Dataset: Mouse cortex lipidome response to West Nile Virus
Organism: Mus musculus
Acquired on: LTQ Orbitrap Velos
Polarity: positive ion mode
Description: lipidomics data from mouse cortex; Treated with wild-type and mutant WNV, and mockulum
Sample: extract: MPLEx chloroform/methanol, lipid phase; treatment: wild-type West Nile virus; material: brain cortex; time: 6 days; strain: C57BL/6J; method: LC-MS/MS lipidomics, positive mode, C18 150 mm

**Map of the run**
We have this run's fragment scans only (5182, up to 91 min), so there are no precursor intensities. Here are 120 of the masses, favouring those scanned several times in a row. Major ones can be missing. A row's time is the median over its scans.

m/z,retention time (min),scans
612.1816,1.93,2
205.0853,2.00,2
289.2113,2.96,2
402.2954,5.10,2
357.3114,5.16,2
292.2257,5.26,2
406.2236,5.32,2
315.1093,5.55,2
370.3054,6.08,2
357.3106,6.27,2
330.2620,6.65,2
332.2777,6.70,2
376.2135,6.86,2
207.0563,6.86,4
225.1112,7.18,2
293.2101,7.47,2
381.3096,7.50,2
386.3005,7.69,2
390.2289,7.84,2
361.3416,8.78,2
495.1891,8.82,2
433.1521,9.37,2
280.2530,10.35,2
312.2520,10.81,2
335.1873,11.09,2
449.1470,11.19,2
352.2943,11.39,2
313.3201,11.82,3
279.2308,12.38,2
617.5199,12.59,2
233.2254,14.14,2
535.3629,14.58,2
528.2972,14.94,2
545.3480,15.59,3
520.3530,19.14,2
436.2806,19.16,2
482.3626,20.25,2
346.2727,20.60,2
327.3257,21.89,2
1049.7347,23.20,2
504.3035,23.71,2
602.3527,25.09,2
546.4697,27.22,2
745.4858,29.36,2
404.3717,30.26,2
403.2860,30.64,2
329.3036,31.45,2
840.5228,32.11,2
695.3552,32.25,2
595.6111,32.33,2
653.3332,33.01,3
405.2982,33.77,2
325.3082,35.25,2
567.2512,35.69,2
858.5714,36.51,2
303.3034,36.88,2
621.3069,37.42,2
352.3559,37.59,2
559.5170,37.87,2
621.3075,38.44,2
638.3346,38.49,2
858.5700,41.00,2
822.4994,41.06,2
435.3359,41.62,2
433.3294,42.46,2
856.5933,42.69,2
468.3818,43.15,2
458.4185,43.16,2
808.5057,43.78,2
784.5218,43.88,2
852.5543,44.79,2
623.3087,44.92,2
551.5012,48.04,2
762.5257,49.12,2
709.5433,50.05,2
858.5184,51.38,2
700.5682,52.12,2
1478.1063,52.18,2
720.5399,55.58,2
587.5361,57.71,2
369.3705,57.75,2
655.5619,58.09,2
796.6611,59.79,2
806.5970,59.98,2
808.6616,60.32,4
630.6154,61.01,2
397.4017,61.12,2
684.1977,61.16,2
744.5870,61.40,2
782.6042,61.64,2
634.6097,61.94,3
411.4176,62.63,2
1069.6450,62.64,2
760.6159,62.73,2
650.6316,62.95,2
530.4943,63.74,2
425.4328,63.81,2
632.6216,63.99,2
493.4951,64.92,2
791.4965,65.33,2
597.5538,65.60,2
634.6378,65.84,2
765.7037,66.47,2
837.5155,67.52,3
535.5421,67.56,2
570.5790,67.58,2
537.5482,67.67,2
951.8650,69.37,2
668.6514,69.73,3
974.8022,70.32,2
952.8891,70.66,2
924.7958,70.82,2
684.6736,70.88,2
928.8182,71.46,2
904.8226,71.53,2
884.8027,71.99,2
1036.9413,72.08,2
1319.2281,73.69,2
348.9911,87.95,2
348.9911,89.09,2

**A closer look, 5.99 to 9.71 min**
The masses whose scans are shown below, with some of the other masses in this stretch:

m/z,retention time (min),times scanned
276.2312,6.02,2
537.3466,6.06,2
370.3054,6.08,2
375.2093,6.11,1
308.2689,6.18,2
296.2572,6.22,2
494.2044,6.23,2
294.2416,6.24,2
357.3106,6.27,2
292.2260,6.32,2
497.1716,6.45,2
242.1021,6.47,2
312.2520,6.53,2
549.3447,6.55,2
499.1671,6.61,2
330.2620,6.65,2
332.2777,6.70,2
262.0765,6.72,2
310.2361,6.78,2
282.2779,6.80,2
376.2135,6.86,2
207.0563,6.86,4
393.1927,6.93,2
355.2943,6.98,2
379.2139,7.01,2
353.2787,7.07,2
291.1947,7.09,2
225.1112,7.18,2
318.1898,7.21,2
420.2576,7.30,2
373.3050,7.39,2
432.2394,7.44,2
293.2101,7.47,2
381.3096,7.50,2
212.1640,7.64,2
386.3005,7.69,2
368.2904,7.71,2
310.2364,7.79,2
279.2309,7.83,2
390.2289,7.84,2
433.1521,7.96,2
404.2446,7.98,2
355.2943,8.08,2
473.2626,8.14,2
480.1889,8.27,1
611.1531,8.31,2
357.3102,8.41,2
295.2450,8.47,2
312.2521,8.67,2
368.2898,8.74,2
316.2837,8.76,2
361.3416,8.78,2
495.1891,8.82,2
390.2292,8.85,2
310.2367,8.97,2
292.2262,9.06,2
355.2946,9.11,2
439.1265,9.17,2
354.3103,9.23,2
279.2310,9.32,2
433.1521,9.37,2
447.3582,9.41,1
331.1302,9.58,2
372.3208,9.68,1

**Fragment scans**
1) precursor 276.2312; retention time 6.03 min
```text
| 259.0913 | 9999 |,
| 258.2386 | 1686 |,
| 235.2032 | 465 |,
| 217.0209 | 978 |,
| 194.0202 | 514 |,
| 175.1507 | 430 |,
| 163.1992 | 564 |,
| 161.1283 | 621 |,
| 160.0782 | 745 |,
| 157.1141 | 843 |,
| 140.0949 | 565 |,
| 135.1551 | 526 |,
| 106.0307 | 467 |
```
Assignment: Composition C18H30NO+; not identified further. A better scan would help confirm this. Much of the strong signal is not assigned to this ion.

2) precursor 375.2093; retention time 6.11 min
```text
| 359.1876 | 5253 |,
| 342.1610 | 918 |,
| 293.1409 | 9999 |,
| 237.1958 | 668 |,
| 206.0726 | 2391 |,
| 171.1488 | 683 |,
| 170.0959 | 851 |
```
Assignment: Small ions: 171.1488 C9H19N2O+, 170.0959 C12H12N+.

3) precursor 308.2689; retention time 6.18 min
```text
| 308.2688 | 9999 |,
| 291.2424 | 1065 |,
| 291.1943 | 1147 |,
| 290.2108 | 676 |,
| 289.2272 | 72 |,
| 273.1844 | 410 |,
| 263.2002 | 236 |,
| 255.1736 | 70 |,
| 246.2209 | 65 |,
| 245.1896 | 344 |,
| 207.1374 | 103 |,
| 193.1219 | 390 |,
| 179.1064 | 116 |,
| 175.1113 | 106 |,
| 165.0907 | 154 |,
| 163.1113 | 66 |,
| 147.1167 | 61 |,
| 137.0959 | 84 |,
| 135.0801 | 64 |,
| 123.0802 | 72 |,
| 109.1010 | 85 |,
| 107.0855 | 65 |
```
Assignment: Mass differences fit NH3 to 291.2424. Small ions: 163.1113 C11H15O+, 147.1167 C11H15+, 137.0959 C9H13O+, 135.0801 C9H11O+, 123.0802 C8H11O+, 109.1010 C8H13+, 107.0855 C8H11+.

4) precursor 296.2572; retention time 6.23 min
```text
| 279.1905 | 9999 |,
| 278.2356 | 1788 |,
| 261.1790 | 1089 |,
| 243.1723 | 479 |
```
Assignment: Composition C18H34NO2+; not identified further. A better scan would help confirm this. Much of the strong signal is not assigned to this ion.

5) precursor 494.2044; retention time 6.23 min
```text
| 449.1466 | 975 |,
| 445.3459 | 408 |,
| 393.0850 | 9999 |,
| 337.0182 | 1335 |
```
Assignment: Tentative formulas, best first: C30H28N3O4+ 0.17.

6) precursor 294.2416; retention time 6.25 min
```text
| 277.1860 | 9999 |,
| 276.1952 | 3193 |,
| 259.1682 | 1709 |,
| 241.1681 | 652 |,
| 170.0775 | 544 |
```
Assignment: Composition C18H32NO2+; not identified further. A better scan would help confirm this. Much of the strong signal is not assigned to this ion.

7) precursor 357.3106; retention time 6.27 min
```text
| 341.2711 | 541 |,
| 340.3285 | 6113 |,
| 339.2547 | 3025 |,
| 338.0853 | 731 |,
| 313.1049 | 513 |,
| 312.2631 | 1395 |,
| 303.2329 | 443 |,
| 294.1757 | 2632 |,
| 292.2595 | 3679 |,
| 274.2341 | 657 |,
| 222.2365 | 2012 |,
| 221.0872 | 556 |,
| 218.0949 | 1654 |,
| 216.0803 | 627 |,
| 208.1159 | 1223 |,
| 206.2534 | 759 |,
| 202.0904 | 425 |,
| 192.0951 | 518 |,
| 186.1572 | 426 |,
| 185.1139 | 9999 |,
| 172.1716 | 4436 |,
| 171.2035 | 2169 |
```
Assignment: Best ion formula, uncertain: C20H41N2O3+. A better scan would help confirm this. Much of the strong signal is not assigned to this ion.

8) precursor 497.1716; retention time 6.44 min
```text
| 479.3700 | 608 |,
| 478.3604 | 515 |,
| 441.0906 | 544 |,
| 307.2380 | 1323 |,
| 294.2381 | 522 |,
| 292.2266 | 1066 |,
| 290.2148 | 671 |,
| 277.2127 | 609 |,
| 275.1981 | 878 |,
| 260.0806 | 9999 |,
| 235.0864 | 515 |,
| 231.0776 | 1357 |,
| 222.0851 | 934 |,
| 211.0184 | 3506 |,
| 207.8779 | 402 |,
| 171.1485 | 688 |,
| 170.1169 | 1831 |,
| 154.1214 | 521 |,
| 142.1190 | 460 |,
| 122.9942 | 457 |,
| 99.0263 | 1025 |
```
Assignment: [2M+Na]+ of C13H16ClNO, probably Ketamine, CNC1(c2ccccc2Cl)CCCCC1=O. Class: Benzene and substituted derivatives. Another ion of the same compound would help confirm this.
Fragment ions: 154.1214: C9H16NO+; 170.1169: C9H16NO2+; 171.1485: C9H19N2O+; 231.0776: C15H12NaO+; 260.0806: C13H16ClNNaO+; 275.1981: C16H28NaO2+; 292.2266: C18H30NO2+

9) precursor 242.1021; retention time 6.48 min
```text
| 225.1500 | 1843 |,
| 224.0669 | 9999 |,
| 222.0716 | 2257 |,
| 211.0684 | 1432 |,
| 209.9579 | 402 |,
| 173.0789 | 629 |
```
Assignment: Best ion formula, uncertain: C11H16NO5+. A better scan would help confirm this.
Fragment ions: 224.0669: C11H12O5+•

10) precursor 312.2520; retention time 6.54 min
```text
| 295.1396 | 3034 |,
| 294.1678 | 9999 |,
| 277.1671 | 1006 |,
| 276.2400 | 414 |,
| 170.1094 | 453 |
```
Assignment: Composition C18H34NO3+; not identified further. A better scan would help confirm this. Much of the strong signal is not assigned to this ion.

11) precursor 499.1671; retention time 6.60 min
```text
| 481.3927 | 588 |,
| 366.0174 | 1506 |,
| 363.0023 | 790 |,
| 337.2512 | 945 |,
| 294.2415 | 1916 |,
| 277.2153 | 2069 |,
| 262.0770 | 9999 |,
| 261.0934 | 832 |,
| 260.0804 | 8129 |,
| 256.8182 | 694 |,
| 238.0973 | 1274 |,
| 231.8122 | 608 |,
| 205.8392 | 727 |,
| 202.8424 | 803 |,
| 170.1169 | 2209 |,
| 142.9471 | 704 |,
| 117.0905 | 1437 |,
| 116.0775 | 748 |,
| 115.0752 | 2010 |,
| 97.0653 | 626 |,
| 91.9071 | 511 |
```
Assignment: Small ions: 115.0752 C6H11O2+, 97.0653 C6H9O+.

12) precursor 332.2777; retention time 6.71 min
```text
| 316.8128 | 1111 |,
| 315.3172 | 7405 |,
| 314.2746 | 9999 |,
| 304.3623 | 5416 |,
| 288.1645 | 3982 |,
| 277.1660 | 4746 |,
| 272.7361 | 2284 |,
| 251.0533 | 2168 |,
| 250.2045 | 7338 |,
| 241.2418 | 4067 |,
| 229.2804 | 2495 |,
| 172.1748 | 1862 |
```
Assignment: Best ion formula, uncertain: C18H38NO4+. Another ion of the same compound would help confirm this.

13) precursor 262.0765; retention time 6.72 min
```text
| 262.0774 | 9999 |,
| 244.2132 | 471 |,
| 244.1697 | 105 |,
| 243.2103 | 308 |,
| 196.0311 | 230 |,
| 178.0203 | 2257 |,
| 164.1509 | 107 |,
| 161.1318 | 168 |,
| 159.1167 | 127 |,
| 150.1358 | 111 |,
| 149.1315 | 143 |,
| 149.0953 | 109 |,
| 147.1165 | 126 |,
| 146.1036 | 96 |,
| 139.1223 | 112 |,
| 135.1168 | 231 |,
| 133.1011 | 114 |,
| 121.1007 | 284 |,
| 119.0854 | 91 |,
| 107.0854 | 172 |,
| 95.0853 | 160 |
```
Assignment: No confident match or formula.

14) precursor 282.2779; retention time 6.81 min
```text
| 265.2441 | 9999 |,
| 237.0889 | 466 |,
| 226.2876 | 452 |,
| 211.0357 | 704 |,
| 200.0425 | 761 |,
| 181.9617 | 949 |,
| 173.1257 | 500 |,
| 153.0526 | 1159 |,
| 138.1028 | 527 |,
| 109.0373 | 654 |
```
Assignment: Best ion formula, uncertain: C18H36NO+. Much of the strong signal is not assigned to this ion.

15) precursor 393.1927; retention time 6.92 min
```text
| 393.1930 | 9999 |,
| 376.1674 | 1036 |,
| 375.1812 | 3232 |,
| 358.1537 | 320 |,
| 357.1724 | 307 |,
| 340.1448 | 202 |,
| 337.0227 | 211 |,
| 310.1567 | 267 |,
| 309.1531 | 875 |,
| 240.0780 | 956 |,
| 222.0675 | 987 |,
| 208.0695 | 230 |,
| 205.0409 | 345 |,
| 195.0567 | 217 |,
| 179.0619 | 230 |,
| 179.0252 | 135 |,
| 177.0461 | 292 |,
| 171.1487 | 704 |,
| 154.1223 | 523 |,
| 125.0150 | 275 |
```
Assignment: Mass differences fit NH3 to 376.1674. Small ions: 171.1487 C9H19N2O+, 154.1223 C9H16NO+. Tentative formulas, best first: C21H30ClN2O3+ 0.18.

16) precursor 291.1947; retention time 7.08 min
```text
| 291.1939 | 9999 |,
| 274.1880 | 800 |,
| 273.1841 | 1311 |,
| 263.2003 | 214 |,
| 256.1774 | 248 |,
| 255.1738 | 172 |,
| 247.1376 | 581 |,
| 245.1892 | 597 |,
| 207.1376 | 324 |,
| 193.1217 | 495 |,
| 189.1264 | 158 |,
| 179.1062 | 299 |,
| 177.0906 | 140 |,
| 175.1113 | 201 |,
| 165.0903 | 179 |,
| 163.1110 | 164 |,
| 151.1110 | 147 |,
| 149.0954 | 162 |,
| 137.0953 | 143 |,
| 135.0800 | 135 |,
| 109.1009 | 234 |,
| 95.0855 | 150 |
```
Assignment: Composition C18H27O3+; not identified further.
Fragment ions: 95.0855: C7H11+; 109.1009: C8H13+; 135.0800: C9H11O+; 137.0953: C9H13O+; 149.0954: C10H13O+; 151.1110: C10H15O+; 163.1110: C11H15O+; 165.0903: C10H13O2+; 175.1113: C12H15O+; 177.0906: C11H13O2+; 179.1062: C11H15O2+; 189.1264: C13H17O+; 193.1217: C12H17O2+; 207.1376: C13H19O2+; 245.1892: C17H25O+; 255.1738: C18H23O+; 263.2003: C17H27O2+; 273.1841: C18H25O2+; 291.1939: precursor

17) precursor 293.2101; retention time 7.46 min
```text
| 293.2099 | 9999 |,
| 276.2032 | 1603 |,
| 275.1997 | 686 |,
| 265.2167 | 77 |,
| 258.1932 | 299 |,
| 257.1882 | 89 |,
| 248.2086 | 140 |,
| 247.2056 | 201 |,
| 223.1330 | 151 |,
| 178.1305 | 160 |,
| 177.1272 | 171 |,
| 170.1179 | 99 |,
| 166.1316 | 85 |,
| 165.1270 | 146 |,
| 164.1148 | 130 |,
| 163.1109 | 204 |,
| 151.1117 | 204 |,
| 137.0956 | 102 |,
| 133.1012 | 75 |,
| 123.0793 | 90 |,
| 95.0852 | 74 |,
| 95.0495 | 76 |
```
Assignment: Composition C18H29O3+; not identified further.

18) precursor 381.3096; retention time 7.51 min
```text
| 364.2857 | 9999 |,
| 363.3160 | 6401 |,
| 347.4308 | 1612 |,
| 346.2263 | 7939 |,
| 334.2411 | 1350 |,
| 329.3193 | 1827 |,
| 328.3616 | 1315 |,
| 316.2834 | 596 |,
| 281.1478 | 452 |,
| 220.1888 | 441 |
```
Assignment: Best ion formula, uncertain: C22H41N2O3+. Much of the strong signal is not assigned to this ion.

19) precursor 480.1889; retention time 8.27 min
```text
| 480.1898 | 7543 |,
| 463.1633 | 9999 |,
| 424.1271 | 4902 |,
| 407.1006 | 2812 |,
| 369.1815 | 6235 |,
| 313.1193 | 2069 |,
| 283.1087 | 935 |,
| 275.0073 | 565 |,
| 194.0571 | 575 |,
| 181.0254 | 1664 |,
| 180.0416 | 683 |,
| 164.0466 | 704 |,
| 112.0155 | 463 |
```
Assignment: Mass differences fit NH3 to 463.1633, C4H8 to 424.1271.

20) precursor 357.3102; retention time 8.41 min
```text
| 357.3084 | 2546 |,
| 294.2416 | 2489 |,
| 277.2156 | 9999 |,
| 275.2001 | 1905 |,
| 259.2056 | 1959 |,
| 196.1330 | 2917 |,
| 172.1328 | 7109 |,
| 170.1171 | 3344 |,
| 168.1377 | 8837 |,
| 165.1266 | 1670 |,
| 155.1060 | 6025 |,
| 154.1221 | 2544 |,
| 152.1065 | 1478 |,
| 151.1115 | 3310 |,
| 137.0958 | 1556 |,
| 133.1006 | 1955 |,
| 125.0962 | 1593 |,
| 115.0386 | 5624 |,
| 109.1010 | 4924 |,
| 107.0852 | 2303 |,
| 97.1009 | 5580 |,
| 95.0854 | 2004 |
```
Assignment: Small ions: 172.1328 C9H18NO2+, 152.1065 C9H14NO+, 151.1115 C10H15O+, 137.0958 C9H13O+, 133.1006 C10H13+, 125.0962 C8H13O+, 115.0386 C5H7O3+, 109.1010 C8H13+, 107.0852 C8H11+, 97.1009 C7H13+, 95.0854 C7H11+. Tentative formulas, best first: C20H41N2O3+ 0.21.

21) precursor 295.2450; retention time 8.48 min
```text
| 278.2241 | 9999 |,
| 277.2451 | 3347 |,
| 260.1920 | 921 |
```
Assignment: Composition C18H32NO2+; not identified further. The selected precursor is its M+1 isotope peak.

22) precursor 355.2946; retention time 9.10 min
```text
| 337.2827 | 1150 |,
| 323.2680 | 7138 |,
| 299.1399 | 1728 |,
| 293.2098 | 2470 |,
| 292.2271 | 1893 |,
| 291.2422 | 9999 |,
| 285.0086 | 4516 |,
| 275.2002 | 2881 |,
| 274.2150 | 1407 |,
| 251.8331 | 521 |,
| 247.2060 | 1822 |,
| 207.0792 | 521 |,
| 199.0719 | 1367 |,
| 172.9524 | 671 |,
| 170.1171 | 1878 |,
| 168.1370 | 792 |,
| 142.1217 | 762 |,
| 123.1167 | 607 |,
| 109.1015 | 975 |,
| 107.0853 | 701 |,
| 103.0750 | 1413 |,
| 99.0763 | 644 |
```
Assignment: Small ions: 170.1171 C9H16NO2+, 123.1167 C9H15+, 109.1015 C8H13+, 107.0853 C8H11+, 103.0750 C5H11O2+.

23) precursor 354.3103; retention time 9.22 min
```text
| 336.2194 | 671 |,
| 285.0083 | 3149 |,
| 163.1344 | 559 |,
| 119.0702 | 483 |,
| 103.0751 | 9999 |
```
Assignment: Likely siloxane background ion. A better scan would help confirm this.

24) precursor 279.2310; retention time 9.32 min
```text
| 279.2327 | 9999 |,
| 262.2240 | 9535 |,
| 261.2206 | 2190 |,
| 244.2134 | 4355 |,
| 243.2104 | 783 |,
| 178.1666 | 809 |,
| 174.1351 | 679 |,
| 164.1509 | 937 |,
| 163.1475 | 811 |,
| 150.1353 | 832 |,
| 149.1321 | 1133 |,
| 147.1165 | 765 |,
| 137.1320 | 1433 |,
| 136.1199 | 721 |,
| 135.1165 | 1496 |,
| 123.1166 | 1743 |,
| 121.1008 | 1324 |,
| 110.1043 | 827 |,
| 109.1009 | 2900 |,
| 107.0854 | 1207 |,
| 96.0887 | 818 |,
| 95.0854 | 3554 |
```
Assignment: Composition C18H31O2+; not identified further.
Fragment ions: 95.0854: C7H11+; 107.0854: C8H11+; 109.1009: C8H13+; 121.1008: C9H13+; 123.1166: C9H15+; 135.1165: C10H15+; 137.1320: C10H17+; 147.1165: C11H15+; 149.1321: C11H17+; 163.1475: C12H19+; 243.2104: C18H27+; 261.2206: C18H29O+; 279.2327: precursor

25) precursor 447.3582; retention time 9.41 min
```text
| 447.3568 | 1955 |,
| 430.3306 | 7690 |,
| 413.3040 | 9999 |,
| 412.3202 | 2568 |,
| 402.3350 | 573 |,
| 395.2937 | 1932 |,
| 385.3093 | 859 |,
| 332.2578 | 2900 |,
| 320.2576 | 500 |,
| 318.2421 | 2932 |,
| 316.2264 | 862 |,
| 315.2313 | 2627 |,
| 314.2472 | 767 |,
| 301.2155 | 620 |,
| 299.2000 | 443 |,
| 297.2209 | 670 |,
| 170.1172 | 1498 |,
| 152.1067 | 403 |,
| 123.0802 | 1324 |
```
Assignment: Small ions: 170.1172 C9H16NO2+, 123.0802 C8H11O+.

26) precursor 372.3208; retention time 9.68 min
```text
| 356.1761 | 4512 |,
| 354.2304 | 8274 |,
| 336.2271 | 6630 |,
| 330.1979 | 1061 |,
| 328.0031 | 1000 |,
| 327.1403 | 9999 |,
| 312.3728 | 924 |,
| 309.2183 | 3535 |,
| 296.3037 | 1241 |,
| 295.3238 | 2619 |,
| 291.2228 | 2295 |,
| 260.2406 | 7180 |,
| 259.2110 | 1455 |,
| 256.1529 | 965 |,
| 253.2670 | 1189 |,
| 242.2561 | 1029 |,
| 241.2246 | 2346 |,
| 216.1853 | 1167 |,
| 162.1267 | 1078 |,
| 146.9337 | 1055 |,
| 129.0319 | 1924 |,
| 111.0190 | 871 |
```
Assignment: Small ions: 162.1267 C11H16N+, 111.0190 C4H3N2O2+.

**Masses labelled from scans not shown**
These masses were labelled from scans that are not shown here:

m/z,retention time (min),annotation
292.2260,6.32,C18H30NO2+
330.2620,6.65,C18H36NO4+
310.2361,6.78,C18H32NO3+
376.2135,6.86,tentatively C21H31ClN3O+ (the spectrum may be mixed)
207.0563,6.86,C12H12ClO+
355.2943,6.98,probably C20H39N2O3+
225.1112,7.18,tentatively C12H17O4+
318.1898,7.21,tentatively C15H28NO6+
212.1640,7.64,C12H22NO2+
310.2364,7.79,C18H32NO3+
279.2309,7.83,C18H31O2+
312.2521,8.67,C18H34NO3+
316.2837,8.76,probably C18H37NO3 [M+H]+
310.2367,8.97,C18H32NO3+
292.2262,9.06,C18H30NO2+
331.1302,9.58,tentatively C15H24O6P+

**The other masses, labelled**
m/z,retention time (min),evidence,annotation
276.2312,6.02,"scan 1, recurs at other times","probably C18H30NO+ (the spectrum may be mixed) (perhaps background, or a peak's tail)"
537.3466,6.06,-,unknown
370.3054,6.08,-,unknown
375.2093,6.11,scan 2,unknown
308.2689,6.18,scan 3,unknown
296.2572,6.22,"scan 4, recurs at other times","probably C18H34NO2+ (the spectrum may be mixed) (perhaps background, or a peak's tail)"
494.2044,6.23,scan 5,unknown
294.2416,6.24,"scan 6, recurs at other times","probably C18H32NO2+ (the spectrum may be mixed) (perhaps background, or a peak's tail)"
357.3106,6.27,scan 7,tentatively C20H41N2O3+ (the spectrum may be mixed)
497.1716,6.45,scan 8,"likely Ketamine, C13H16ClNO [2M+Na]+"
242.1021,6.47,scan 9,tentatively C11H16NO5+
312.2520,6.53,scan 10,probably C18H34NO3+ (the spectrum may be mixed)
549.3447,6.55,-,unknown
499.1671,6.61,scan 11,unknown
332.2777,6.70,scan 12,tentatively C18H38NO4+
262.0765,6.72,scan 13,unknown
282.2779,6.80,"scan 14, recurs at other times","tentatively C18H36NO+ (the spectrum may be mixed) (perhaps background, or a peak's tail)"
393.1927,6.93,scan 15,unknown
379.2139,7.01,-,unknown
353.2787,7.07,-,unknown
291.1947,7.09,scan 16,C18H27O3+
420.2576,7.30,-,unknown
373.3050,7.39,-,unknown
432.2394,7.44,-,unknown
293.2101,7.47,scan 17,probably C18H29O3+
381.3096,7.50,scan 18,tentatively C22H41N2O3+ (the spectrum may be mixed)
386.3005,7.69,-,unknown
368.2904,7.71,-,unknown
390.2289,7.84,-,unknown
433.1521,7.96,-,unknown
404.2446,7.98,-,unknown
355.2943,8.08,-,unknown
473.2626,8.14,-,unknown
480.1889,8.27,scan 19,unknown
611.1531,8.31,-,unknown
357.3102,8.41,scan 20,unknown
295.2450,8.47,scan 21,perhaps an isotope peak of C18H32NO2+
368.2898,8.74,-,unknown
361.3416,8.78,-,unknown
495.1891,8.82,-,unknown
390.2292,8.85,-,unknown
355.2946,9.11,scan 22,unknown
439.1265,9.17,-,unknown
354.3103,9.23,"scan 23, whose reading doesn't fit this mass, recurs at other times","unknown (perhaps background, or a peak's tail)"
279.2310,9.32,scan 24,C18H31O2+
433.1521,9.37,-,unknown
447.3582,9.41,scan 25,unknown
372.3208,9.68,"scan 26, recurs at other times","unknown (perhaps background, or a peak's tail)"